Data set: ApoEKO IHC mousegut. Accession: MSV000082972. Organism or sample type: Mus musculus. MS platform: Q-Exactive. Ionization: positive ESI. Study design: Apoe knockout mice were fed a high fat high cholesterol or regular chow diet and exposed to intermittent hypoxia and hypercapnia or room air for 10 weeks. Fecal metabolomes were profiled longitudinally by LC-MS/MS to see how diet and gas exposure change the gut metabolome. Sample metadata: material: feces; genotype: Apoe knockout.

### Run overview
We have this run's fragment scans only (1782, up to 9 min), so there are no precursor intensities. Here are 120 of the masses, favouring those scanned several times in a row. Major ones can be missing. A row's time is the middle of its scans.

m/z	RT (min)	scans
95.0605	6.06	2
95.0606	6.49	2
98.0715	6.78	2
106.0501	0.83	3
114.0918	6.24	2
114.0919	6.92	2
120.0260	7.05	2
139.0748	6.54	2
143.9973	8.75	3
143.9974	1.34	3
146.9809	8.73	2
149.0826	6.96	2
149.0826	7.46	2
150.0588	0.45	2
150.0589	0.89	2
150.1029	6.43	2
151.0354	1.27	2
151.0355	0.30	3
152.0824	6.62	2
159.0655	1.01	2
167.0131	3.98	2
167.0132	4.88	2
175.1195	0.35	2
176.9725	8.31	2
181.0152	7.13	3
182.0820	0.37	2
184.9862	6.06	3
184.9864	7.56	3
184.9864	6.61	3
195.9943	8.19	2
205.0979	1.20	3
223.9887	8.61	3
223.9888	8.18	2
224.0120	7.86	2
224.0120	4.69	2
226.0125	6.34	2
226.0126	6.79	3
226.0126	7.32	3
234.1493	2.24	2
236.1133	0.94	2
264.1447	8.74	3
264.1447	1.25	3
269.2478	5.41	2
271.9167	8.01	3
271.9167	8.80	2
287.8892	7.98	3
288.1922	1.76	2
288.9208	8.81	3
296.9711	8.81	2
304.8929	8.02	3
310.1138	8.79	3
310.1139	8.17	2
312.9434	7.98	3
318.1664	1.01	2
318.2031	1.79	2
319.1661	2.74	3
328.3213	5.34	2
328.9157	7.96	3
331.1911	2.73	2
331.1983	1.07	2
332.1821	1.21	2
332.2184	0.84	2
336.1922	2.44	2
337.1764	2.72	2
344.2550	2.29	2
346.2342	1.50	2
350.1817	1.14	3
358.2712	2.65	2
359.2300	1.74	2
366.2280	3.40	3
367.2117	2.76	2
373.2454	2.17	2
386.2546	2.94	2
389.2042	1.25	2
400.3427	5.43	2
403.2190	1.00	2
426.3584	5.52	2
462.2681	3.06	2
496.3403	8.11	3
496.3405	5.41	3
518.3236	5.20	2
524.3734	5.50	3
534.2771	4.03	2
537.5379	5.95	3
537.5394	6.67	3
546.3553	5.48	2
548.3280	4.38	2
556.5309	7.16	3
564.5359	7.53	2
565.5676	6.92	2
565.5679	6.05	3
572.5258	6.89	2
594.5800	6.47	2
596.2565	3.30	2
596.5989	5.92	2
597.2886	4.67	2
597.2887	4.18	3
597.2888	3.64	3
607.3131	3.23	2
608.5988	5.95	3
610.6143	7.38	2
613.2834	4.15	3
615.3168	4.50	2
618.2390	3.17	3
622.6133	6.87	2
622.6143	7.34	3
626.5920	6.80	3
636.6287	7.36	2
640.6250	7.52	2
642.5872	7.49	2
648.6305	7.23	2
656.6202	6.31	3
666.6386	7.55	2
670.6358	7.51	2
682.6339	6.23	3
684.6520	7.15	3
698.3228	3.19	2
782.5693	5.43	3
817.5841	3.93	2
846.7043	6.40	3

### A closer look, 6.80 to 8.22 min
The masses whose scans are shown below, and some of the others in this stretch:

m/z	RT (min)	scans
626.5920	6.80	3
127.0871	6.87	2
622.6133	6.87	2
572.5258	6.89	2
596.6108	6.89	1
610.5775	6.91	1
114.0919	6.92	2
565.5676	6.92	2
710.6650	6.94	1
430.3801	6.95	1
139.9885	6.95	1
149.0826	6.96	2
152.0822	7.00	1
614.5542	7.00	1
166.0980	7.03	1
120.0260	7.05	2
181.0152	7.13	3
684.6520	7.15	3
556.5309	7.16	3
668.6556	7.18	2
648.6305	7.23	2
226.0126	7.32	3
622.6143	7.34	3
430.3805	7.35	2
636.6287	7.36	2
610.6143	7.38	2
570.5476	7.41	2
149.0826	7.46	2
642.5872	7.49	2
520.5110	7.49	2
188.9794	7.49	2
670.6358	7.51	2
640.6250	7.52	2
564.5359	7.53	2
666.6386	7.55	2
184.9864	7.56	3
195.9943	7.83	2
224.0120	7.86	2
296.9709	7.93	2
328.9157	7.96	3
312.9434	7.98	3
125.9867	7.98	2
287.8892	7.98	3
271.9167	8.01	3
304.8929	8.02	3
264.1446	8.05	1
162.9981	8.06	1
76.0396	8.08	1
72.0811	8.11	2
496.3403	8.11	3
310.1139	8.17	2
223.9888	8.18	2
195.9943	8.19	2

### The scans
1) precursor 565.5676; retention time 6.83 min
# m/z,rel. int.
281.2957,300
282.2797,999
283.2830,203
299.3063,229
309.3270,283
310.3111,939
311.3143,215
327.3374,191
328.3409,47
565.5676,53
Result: [M+H]+ of C36H72N2O2; probably N-[2-(hexadecanoylamino)ethyl]octadecanamide, CCCCCCCCCCCCCCCCCC(=O)NCCNC(=O)CCCCCCCCCCCCCCC or a near isomer. Class: Fatty Acyls.

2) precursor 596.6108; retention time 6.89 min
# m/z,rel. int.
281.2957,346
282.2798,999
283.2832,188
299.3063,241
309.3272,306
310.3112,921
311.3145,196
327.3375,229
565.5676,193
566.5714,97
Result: Precursor loses CH5N to 565.5676. Assigned ions: 327.3375 C20H43N2O+, 310.3112 C20H40NO+, 309.3272 C20H41N2+, 299.3063 C18H39N2O+, 282.2798 C18H36NO+, 281.2957 C18H37N2+. Tentative composition C37H78N3O2+.
Possible structures for C37H74N2O2 [M+NH4]+ (probability): 50% N-[2-(heptadecanoylamino)ethyl]octadecanamide, CCCCCCCCCCCCCCCCCC(=O)NCCNC(=O)CCCCCCCCCCCCCCCC; 50% other

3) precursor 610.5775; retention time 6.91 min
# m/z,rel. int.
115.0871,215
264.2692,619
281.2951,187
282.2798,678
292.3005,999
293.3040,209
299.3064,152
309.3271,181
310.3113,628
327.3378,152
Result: C38H76NO4+; most likely C38H75NO4 as [M+H]+. No structure assigned.

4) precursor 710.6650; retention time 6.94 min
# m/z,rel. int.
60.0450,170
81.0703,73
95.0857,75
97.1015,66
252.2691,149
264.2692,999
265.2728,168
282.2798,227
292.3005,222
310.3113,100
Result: A weak lead: Cer 44:1;O4, C44H87NO5, [M+H]+.

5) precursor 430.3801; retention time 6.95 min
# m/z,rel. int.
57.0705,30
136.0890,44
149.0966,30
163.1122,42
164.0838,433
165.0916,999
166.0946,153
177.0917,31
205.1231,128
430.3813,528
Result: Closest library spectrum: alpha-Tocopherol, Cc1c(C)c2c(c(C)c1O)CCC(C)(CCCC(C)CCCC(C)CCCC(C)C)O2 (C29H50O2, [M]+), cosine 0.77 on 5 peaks; too weak to name it.

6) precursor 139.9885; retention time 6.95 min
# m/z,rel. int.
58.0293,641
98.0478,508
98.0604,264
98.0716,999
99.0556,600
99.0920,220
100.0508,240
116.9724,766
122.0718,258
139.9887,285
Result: Unassigned.

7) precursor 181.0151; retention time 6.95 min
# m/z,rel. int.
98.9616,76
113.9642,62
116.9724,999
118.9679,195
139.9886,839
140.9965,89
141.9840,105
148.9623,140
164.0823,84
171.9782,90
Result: Reads as inorganic or metal-containing ion.

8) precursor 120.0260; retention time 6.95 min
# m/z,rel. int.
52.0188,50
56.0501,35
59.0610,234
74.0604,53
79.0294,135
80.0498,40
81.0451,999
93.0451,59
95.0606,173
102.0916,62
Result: No confident match or formula.

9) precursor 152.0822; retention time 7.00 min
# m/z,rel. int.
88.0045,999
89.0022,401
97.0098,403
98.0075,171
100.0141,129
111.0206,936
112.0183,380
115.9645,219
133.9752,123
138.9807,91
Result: Tentative composition C7H10N3O+. This scan alone may not settle the call. Some main peaks are unassigned, so the spectrum may be mixed.

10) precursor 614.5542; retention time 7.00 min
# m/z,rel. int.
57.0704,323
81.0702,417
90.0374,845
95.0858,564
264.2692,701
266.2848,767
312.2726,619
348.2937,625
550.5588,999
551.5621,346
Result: Fragments: 550.5588 C36H72NO2+, 348.2937 C19H42NO2S+, 312.2726 C19H38NS+, 266.2848 C18H36N+, 264.2692 C18H34N+, 90.0374 C3H8NS+. Tentative composition C37H76NO3S+.

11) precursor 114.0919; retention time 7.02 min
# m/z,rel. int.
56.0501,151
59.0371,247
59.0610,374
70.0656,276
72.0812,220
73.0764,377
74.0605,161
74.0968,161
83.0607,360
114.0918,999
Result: Precursor loses C2H2O to 72.0812. C6H12NO+; most likely C6H11NO as [M+H]+. No structure assigned.
Possible structures for C6H11NO [M+H]+ (probability): 48% Caprolactam, OC1=NCCCCC1; 6% 3-iminohexan-2-one, CCCC(=N)C(C)=O; 46% other

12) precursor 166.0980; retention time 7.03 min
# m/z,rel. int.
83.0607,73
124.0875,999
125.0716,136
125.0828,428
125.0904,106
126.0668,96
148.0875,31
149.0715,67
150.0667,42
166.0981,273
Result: Precursor loses C2H2O to 124.0875. C8H12N3O+; most likely C8H11N3O as [M+H]+. No structure assigned.
Possible structures for C8H11N3O [M+H]+ (probability): 9% N-(2,5-dimethylpyrimidin-4-yl)acetamide, CC(=O)Nc1nc(C)ncc1C (in silico); 4% CC(=O)Nc1cnc(C)nc1C (in silico); 4% CC(=O)Nc1nc(C)cnc1C (in silico); 83% other

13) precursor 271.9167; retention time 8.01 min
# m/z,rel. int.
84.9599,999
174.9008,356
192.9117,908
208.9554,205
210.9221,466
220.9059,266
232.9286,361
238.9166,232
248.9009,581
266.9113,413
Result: Reads as inorganic or metal-containing ion.

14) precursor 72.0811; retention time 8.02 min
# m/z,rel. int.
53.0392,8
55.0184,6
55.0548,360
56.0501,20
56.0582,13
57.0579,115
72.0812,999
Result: Precursor loses NH3 to 55.0548. Peaks explained: 56.0501 C3H6N+, 55.0548 C4H7+. Tentative composition C4H10N+.

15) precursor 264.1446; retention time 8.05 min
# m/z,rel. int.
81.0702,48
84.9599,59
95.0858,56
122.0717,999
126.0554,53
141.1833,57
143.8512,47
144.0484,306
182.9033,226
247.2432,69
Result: Tentative composition C11H22NO6+. The call may need more than this one scan.

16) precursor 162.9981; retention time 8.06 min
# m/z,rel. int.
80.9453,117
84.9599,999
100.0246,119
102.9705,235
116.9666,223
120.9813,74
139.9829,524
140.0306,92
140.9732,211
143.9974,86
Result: Reads as inorganic or metal-containing ion.

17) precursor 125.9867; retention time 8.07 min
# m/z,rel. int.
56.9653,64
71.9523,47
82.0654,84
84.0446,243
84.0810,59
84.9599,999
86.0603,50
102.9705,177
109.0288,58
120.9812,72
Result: Likely calcium adduct ion: CaC3H4NO2+.

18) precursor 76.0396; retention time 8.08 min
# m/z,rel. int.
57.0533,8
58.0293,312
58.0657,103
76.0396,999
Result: Precursor loses H2O to 58.0293. Tentatively Glycine, NCC(=O)O or a related isomer (C2H5NO2, [M+H]+). Class: Carboxylic acids and derivatives.
Possible structures for C2H5NO2 [M+H]+ (probability): 45% Glycine, NCC(=O)O; 7% 2-hydroxyacetamide, NC(=O)CO; 6% Acetohydroxamic acid, CC(=O)NO; 42% other

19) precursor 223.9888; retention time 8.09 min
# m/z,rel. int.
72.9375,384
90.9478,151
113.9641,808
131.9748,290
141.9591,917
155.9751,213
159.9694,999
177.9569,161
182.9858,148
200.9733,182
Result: Reads as inorganic or metal-containing ion.

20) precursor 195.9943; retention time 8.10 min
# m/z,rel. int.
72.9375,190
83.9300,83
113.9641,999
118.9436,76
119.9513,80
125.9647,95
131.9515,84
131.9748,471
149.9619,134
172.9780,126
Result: Reads as inorganic or metal-containing ion.

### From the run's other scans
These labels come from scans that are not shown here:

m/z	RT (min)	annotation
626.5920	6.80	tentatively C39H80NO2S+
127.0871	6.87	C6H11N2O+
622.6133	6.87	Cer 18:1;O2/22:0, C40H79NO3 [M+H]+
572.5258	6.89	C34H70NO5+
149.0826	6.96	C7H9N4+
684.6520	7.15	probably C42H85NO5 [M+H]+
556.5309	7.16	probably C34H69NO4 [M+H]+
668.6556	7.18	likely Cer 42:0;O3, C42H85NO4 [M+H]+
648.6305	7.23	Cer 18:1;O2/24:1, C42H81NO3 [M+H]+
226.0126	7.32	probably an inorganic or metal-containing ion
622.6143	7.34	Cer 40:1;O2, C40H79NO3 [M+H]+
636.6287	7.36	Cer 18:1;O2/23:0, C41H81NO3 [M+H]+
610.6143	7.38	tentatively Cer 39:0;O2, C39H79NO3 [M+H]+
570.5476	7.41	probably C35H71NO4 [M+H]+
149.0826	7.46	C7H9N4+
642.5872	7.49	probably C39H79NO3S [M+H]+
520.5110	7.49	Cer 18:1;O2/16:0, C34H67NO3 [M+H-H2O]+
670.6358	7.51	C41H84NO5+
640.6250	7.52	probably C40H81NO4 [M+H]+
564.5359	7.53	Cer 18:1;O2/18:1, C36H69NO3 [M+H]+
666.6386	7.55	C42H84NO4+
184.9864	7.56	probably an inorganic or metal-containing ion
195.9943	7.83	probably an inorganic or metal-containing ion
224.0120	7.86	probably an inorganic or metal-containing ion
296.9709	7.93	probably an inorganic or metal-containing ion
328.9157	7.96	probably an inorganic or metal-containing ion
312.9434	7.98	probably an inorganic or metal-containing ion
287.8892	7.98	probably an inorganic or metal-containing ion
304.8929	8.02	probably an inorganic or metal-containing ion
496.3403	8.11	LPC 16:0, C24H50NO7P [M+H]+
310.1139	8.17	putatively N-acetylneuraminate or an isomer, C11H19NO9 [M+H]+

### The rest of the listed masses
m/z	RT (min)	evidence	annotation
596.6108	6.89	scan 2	tentatively C37H78N3O2+
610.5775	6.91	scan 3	probably C38H75NO4 [M+H]+
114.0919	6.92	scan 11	probably C6H11NO [M+H]+
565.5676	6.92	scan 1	likely N-[2-(hexadecanoylamino)ethyl]octadecanamide or an isomer, C36H72N2O2 [M+H]+, usually a lab contaminant
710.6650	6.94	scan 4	tentatively Cer 44:1;O4, C44H87NO5 [M+H]+
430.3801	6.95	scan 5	not assigned
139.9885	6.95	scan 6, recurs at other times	not assigned (perhaps background, or a peak's tail)
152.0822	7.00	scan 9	tentatively C7H10N3O+ (the spectrum may be mixed)
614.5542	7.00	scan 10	tentatively C37H76NO3S+
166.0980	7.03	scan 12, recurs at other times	probably C8H11N3O [M+H]+ (perhaps background, or a peak's tail)
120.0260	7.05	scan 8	not assigned
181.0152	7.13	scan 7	probably an inorganic or metal-containing ion
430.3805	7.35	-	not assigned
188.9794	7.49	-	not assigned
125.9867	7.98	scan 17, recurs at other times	probably a calcium adduct ion (perhaps background, or a peak's tail)
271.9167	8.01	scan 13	probably an inorganic or metal-containing ion
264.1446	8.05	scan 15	tentatively C11H22NO6+
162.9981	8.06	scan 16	probably an inorganic or metal-containing ion
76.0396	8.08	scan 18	tentatively Glycine or an isomer, C2H5NO2 [M+H]+
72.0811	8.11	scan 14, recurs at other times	tentatively C4H10N+ (perhaps background, or a peak's tail)
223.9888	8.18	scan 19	probably an inorganic or metal-containing ion
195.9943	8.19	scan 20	probably an inorganic or metal-containing ion